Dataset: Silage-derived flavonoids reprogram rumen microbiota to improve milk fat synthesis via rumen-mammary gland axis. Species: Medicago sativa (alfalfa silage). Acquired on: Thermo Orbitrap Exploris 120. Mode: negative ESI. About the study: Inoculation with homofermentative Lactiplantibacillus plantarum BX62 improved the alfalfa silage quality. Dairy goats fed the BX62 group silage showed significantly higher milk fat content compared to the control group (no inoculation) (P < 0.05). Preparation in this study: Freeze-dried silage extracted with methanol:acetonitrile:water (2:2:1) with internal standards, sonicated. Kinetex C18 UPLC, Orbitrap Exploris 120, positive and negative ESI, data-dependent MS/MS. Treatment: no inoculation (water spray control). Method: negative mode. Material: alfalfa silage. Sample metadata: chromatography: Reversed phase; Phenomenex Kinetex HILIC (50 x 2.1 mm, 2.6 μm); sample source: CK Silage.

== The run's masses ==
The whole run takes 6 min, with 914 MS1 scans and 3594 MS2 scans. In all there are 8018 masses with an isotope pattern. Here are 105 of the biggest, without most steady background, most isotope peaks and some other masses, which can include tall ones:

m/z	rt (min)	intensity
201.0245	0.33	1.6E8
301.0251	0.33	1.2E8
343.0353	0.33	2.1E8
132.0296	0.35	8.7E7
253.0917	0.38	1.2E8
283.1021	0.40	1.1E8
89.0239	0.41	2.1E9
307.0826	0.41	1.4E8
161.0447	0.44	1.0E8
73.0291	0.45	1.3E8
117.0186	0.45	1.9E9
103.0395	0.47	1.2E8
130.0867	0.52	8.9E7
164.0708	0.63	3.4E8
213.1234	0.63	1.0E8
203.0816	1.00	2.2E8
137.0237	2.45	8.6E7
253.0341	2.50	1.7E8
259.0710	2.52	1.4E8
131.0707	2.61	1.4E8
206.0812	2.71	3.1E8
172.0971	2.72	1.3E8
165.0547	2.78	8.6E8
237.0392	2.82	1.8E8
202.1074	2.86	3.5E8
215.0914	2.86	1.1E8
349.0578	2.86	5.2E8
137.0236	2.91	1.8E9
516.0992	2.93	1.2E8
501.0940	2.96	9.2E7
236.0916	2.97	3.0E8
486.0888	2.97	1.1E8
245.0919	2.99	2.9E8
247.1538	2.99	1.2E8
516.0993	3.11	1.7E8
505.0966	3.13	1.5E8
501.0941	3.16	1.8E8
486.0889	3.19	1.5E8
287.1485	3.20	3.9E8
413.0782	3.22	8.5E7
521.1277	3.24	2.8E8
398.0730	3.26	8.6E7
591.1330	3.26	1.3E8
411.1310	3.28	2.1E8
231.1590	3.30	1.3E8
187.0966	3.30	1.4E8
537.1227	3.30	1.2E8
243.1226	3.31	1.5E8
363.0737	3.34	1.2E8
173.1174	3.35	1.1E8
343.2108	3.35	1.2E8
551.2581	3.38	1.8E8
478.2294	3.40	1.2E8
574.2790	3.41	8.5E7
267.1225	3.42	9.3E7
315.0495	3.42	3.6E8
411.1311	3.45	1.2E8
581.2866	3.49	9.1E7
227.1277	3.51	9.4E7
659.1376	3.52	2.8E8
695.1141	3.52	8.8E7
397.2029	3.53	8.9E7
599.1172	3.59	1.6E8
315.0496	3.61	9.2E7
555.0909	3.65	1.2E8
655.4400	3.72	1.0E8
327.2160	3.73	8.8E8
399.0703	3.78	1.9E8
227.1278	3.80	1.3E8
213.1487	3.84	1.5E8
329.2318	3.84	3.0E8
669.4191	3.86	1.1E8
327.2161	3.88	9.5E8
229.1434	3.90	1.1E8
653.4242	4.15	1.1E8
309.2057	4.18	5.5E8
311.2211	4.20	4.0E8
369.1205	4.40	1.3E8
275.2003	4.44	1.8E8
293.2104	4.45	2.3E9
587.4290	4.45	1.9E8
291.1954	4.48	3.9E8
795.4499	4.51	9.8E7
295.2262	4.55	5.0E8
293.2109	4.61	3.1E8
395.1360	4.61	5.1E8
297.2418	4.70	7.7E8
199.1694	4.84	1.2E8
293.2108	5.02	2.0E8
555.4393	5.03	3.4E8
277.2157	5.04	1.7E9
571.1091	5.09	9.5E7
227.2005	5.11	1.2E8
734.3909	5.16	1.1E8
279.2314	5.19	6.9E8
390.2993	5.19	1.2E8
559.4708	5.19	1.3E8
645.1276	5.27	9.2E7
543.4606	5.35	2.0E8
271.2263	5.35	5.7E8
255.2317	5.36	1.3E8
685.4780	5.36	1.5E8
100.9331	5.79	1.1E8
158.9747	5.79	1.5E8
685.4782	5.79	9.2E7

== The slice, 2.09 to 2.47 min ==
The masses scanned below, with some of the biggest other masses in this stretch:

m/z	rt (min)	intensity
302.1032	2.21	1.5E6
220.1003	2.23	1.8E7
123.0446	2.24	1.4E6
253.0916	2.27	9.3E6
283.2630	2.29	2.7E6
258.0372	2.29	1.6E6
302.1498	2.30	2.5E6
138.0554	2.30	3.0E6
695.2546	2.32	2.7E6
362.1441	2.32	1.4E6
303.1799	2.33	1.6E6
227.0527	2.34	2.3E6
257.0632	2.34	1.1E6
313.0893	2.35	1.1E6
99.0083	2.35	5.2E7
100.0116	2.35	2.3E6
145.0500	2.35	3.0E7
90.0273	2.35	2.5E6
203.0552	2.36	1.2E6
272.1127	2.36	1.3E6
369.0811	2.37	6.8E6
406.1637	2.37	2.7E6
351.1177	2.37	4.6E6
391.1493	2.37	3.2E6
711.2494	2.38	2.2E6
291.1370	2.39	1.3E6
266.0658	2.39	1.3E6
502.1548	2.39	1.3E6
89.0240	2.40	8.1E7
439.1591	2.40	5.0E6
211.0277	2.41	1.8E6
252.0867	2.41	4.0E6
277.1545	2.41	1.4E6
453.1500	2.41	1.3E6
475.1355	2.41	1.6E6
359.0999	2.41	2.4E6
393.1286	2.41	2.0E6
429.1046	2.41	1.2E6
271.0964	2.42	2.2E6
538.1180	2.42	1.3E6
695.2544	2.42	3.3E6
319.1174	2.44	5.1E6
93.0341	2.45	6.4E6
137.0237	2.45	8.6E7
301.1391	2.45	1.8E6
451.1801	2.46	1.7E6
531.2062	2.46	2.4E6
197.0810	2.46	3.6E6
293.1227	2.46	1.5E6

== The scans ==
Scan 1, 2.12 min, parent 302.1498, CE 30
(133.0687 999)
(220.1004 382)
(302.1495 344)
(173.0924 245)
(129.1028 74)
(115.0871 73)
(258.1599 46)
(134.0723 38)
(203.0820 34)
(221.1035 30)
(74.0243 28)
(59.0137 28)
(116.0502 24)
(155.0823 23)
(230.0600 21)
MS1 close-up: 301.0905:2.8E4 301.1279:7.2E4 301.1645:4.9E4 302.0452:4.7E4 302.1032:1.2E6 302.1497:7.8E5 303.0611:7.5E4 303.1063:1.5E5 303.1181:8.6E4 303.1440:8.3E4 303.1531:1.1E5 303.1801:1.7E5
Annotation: The ion is C16H20N3O3-. Much of the strong signal is not assigned to this ion. The spectrum may be mixed.

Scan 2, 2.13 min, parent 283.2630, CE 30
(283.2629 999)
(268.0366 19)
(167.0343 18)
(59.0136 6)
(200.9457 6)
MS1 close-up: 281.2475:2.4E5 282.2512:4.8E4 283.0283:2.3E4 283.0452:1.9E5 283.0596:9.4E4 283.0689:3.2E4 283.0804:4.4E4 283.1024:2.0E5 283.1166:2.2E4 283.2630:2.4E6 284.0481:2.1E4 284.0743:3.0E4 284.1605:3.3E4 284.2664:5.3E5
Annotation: Ion C18H35O2-, likely [M-H]- of C18H36O2; structure open.

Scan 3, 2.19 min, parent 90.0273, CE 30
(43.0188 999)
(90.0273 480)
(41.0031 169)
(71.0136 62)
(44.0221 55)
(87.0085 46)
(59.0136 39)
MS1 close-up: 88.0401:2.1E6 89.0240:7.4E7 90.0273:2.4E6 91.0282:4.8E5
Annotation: The ion is C3H5O3-. The selected precursor is its M+1 isotope peak.

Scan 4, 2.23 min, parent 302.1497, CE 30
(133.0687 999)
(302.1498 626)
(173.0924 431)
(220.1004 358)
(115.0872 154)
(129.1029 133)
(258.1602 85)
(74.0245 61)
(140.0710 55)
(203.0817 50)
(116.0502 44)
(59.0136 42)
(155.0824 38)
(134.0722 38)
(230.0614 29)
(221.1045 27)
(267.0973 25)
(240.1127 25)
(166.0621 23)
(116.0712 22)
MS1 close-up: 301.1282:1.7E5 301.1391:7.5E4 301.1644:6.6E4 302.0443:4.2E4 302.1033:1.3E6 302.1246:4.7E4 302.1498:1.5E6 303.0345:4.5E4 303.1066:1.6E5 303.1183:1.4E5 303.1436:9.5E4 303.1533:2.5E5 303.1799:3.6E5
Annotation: The ion is C16H20N3O3-. Class: Carboxylic acids and derivatives. The spectrum may be mixed.
Annotated peaks:
59.0136: C2H3O2-
74.0245: C2H4NO2-
115.0872: C5H11N2O-
116.0502: C8H6N-
129.1029: C6H13N2O-
140.0710: C7H10NO2-
173.0924: C7H13N2O3-
203.0817: C11H11N2O2- (C5H9NO lost)
220.1004: C15H12N2-•
258.1602: C15H20N3O- (CO2 lost)
302.1498: C16H20N3O3- precursor

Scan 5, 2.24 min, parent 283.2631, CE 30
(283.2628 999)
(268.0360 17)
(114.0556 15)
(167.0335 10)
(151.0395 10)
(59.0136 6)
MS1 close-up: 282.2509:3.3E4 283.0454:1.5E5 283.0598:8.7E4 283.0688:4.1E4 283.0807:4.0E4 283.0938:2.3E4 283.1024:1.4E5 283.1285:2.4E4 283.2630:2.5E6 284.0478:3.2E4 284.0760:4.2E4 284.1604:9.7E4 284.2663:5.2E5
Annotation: The ion is C18H35O2-. A better scan would help confirm this.

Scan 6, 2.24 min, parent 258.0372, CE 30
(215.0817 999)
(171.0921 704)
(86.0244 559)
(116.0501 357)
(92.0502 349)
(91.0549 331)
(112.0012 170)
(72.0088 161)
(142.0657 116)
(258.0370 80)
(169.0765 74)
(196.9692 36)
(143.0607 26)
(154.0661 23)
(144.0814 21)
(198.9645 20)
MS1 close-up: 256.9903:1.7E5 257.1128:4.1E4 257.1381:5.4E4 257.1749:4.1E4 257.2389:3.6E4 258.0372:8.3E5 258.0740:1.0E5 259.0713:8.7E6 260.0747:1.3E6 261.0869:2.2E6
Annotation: The ion is C11H9NNaO5-. Class: Carboxylic acids and derivatives. This ion alone may not settle the call.
Annotated peaks:
72.0088: C2H2NO2-
86.0244: C3H4NO2-
91.0549: C7H7-
92.0502: C6H6N-
112.0012: C2H3NNaO3-
116.0501: C8H6N-
258.0370: C11H9NNaO5- precursor

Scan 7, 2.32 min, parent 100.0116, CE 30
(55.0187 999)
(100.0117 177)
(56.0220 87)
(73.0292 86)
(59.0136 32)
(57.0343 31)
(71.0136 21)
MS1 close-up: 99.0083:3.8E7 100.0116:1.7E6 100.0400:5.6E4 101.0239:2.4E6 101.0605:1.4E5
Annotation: Ion C4H3O3-, likely [M-H]- of C4H4O3; structure open. The selected precursor is its M+1 isotope peak.

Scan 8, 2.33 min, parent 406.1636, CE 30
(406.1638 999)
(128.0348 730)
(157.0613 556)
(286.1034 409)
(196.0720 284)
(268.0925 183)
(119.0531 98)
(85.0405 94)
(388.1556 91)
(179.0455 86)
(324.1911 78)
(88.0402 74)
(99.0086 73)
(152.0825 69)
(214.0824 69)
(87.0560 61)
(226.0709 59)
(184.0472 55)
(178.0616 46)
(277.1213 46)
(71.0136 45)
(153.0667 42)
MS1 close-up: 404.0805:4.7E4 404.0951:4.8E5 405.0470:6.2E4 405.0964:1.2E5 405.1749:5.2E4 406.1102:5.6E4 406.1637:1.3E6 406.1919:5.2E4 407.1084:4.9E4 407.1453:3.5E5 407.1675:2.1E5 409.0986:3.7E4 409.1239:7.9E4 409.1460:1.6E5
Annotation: Ion C16H28N3O7S-, likely [M-H]- of C16H29N3O7S; structure open.
Annotated peaks:
71.0136: C3H3O2-
85.0405: C3H5N2O-
87.0560: C3H7N2O-
88.0402: C3H6NO2-
99.0086: C4H3O3-
119.0531: C5H11OS-
128.0348: C5H6NO3-
152.0825: C7H10N3O-
153.0667: C7H9N2O2-
157.0613: C6H9N2O3-
178.0616: C8H8N3O2-
179.0455: C8H7N2O3-
196.0720: C8H10N3O3-
214.0824: C8H12N3O4-
226.0709: C10H12NO5-
268.0925: C11H14N3O5-
277.1213: C11H21N2O4S-
286.1034: C11H16N3O6-
324.1911: C16H26N3O4- (H2O3S lost)
406.1638: C16H28N3O7S- precursor

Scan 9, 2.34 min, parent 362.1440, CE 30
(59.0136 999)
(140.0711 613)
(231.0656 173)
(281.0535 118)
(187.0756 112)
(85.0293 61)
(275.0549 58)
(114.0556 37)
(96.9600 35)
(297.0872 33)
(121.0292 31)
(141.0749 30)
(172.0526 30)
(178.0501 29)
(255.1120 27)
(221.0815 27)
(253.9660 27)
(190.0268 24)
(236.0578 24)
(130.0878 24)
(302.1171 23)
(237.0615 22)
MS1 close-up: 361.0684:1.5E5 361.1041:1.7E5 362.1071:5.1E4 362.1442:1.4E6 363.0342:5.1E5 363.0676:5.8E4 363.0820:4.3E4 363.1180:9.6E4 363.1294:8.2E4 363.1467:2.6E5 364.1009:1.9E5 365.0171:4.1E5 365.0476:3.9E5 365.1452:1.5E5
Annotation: Best ion formula, uncertain: C15H24NO9-.
Annotated peaks:
59.0136: C2H3O2-
85.0293: C4H5O2-
140.0711: C7H10NO2-
187.0756: C12H11O2-
231.0656: C13H11O4-

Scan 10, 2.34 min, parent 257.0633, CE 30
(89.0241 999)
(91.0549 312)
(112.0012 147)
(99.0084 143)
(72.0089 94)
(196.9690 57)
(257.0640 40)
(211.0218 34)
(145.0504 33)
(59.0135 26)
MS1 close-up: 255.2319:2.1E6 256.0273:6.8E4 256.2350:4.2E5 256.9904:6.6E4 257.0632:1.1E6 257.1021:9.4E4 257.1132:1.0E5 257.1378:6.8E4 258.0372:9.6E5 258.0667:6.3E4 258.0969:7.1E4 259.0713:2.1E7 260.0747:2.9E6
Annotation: Low-mass fragments fit 99.0084 C4H3O3-, 91.0549 C7H7-, 89.0241 C3H5O3-. Commonly read as 89.0241 (lactate), though other structures fit.

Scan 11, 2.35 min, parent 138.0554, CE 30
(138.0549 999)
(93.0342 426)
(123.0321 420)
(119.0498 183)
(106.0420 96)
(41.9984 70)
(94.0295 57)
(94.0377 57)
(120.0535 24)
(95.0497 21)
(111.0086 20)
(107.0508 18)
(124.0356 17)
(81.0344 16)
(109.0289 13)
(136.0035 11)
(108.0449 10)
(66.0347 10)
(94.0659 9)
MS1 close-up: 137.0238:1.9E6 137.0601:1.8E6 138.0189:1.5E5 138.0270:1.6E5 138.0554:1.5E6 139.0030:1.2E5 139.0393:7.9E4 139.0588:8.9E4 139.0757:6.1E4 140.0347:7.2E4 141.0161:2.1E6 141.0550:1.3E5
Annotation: Ion C7H8NO2-, likely [M-H]- of C7H9NO2; structure open.
Annotated peaks:
41.9984: CNO- (C6H8O lost)
93.0342: C6H5O- (CH3NO lost)
94.0295: C5H4NO- (C2H4O lost)
95.0497: C6H7O- (HNCO lost)
123.0321: C6H5NO2-•
138.0549: C7H8NO2- precursor

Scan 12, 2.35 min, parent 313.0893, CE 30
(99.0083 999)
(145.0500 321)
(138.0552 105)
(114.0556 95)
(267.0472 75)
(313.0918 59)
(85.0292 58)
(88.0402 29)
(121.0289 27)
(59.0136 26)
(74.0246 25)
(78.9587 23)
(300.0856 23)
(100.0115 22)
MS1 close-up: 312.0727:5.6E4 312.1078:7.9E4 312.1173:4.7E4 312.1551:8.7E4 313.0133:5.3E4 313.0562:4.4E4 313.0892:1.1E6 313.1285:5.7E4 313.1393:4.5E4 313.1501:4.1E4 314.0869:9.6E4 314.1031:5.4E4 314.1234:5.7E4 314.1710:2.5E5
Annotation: Low-mass fragments fit 145.0500 C6H9O4-, 138.0552 C7H8NO2-, 99.0083 C4H3O3-, 85.0292 C4H5O2-.

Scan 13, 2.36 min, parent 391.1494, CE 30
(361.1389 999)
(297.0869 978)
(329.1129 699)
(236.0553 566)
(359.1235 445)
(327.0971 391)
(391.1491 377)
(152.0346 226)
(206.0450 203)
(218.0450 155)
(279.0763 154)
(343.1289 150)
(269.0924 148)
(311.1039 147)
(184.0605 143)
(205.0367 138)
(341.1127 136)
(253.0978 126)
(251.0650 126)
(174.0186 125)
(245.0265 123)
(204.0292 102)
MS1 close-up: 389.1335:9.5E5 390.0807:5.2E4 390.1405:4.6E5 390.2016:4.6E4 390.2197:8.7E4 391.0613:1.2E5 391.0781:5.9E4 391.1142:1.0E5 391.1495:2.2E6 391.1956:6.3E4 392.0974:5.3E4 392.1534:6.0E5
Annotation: Ion C19H23N2O7-, likely [M-H]- of C19H24N2O7; structure open.
Annotated peaks:
152.0346: C7H6NO3-
184.0605: C8H10NO4-
204.0292: C10H6NO4-
205.0367: C10H7NO4-•
206.0450: C10H8NO4-
218.0450: C11H8NO4-
236.0553: C11H10NO5-
253.0978: C15H13N2O2-
269.0924: C15H13N2O3-
279.0763: C16H11N2O3-
297.0869: C16H13N2O4-
327.0971: C17H15N2O5-
329.1129: C17H17N2O5- (C2H6O2 lost)
341.1127: C18H17N2O5-
343.1289: C18H19N2O5- (CH4O2 lost)
359.1235: C18H19N2O6- (CH4O lost)
361.1389: C18H21N2O6- (CH2O lost)
391.1491: C19H23N2O7- precursor

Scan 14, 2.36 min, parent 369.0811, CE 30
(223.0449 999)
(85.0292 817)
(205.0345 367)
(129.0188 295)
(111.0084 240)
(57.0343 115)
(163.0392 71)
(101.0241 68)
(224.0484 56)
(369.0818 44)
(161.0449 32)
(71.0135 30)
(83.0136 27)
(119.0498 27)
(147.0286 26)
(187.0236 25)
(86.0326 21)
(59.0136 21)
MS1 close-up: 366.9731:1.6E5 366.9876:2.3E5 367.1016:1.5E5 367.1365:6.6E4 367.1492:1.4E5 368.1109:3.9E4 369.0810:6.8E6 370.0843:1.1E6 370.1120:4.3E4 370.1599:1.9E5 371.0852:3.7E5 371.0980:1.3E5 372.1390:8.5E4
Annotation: Level 3: related to the [M-H]- ion of Coumaroyl + C6H9O8, O=C(C=Cc1ccc(O)cc1)OC(C(=O)O)C(O)C(O)C(O)C(=O)O, with +CH2 (+14.0157 Da). Formula C16H18O10, [M-H]-. The scaffold is a hypothesis.
Annotated peaks:
85.0292: C4H5O2-
119.0498: C8H7O-
129.0188: C5H5O4-
147.0286: C5H7O5-
163.0392: C9H7O3-
205.0345: C7H9O7-
223.0449: C7H11O8-
369.0818: C16H17O10- precursor

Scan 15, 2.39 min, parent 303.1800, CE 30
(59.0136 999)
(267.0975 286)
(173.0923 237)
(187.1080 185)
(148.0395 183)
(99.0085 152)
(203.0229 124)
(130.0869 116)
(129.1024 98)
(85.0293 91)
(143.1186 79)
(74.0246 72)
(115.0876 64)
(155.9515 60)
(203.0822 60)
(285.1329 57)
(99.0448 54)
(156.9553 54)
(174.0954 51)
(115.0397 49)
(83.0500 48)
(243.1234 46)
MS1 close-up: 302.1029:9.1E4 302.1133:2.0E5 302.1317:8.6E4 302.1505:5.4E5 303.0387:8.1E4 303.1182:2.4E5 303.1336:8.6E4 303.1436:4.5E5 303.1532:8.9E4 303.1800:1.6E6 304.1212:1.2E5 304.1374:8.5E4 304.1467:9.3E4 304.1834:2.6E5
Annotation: The ion is C15H27O6-.
Annotated peaks:
59.0136: C2H3O2-
83.0500: C5H7O-
85.0293: C4H5O2-
99.0085: C4H3O3-
99.0448: C5H7O2-
115.0397: C5H7O3-
243.1234: C12H19O5- (C3H8O lost)

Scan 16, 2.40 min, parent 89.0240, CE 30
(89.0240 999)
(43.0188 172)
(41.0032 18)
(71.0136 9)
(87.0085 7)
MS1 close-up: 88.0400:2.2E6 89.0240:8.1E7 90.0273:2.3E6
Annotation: The ion is C3H5O3-.
Annotated peaks:
41.0032: C2HO- (CH4O2 lost)
43.0188: C2H3O- (CH2O2 lost)
71.0136: C3H3O2- (H2O lost)
89.0240: C3H5O3- precursor

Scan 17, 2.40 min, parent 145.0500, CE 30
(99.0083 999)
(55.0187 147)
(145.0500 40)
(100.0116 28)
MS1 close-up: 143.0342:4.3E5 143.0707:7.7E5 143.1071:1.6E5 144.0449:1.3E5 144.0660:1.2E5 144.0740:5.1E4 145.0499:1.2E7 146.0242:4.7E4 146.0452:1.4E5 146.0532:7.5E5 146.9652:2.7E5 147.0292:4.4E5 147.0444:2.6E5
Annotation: The ion is C6H9O4-.
Annotated peaks:
55.0187: C3H3O- (C3H6O3 lost)
99.0083: C4H3O3- (C2H6O lost)
145.0500: C6H9O4- precursor

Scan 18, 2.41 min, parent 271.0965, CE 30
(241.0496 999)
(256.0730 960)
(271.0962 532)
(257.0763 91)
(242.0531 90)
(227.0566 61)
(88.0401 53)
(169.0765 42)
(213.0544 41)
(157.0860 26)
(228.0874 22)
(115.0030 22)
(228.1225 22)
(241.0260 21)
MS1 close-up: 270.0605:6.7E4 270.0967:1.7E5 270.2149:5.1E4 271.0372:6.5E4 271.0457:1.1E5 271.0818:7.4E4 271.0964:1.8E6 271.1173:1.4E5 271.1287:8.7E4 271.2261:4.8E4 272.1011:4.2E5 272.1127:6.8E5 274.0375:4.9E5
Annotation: Ion C16H15O4-, likely [M-H]- of C16H16O4; structure open.
Annotated peaks:
213.0544: C13H9O3- (C3H6O lost)
241.0496: C14H9O4- (C2H6 lost)
256.0730: C15H12O4-•
271.0962: C16H15O4- precursor

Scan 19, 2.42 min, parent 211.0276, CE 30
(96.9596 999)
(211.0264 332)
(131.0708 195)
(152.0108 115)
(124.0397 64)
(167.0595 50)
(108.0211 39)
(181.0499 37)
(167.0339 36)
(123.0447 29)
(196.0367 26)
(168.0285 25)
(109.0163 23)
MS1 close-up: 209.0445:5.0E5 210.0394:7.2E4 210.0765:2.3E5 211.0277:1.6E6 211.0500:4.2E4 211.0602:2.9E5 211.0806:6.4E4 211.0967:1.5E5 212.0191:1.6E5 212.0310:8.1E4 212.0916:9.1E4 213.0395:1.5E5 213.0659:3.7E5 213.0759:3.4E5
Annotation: Reads as inorganic or metal-containing ion.

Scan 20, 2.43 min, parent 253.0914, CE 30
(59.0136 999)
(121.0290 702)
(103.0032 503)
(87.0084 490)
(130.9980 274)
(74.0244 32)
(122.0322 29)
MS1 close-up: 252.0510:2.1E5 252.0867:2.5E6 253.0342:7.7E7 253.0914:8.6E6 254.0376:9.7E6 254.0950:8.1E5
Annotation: The ion is C9H17O8-.
Possible structures for C7H14O6 [M+CH3COO]- (probability):
0.10 Quebrachitol, COC1C(O)C(O)C(O)C(O)C1O
0.04 Methyl beta-galactoside, COC1OC(CO)C(O)C(O)C1O
0.86 something else
Annotated peaks:
59.0136: C2H3O2-
87.0084: C3H3O3-
103.0032: C3H3O4-
121.0290: C7H5O2-
130.9980: C4H3O5-

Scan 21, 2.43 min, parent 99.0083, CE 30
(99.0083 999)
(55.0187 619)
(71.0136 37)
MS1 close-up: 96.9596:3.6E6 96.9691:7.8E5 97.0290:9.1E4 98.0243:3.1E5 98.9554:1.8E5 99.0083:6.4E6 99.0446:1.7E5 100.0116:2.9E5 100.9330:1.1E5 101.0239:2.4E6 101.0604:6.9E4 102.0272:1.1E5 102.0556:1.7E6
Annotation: Elutes with scan 17, whose fragments include this mass, so it may be a piece broken off in the ion source. Going by this scan only: The ion is C4H3O3-. May be an in-source fragment.
Annotated peaks:
55.0187: C3H3O- (CO2 lost)
71.0136: C3H3O2- (CO lost)
99.0083: C4H3O3- precursor

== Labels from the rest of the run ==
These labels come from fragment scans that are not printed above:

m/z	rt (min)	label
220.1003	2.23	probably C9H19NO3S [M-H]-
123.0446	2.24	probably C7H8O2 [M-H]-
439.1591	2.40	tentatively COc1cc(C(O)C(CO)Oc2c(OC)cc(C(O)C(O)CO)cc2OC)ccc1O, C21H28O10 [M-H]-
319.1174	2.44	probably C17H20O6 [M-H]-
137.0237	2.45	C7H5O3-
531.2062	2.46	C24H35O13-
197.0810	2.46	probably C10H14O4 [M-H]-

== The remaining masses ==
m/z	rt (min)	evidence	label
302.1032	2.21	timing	probably [M-H+CH3COONa]- of the molecule that gives 220.1003 (C9H19NO3S)
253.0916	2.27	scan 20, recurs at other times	C9H17O8- (perhaps background, or a peak's tail)
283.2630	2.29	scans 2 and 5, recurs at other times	probably C18H36O2 [M-H]- (perhaps background, or a peak's tail)
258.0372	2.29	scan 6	probably C11H9NNaO5-
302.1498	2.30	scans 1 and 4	probably C16H20N3O3- (the spectrum may be mixed)
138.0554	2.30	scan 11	probably C7H9NO2 [M-H]-
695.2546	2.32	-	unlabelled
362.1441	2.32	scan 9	tentatively C15H24NO9-
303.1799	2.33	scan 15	C15H27O6-
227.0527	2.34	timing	probably [M-H+CH3COONa]- of the molecule that gives 145.0500 (C6H10O4)
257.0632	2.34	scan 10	unlabelled
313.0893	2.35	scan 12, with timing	probably [2M+Na-2H]- of the molecule that gives 145.0500 (C6H10O4)
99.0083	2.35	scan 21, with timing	C4H3O3-, probably an in-source fragment of the molecule that gives 145.0500 (C6H10O4)
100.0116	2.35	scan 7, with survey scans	probably an isotope peak of 99.0083
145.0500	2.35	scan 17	C6H9O4-, which with 227.0527, 313.0893 and 99.0083 fits [M-H]- of C6H10O4
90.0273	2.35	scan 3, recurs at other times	perhaps an isotope peak of C3H5O3- (perhaps background, or a peak's tail)
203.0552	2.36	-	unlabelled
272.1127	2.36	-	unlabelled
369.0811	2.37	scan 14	probably C16H18O10 [M-H]-
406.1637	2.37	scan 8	probably C16H29N3O7S [M-H]-
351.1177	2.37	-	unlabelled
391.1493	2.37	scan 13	probably C19H24N2O7 [M-H]-
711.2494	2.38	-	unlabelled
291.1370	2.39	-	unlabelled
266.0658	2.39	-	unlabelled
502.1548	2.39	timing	probably [M+NO3]- of the molecule that gives 439.1591 (C21H28O10)
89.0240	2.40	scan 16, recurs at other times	C3H5O3- (perhaps background, or a peak's tail)
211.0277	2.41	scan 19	probably an inorganic or metal-containing ion
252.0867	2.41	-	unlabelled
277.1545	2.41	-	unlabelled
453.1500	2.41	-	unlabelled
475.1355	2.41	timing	probably [M+Cl]- of the molecule that gives 439.1591 (C21H28O10)
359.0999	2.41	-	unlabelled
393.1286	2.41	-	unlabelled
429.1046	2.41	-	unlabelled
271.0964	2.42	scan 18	probably C16H16O4 [M-H]-
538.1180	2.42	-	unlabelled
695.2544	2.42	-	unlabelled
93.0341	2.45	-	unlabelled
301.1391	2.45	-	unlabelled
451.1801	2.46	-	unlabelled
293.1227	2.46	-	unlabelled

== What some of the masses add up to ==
- At 2.23 min, 2 masses probably come from one molecule, C9H19NO3S: 220.1003 [M-H]- and 302.1032 [M-H+CH3COONa]-.
- At 2.35 min, 4 masses probably come from one molecule, C6H10O4: 145.0500 [M-H]-, 227.0527 [M-H+CH3COONa]-, 313.0893 [2M+Na-2H]- and 99.0083 fragment.
- At 2.40 min, 3 masses probably come from one molecule, tentatively COc1cc(C(O)C(CO)Oc2c(OC)cc(C(O)C(O)CO)cc2OC)ccc1O (C21H28O10): 439.1591 [M-H]-, 475.1355 [M+Cl]- and 502.1548 [M+NO3]-.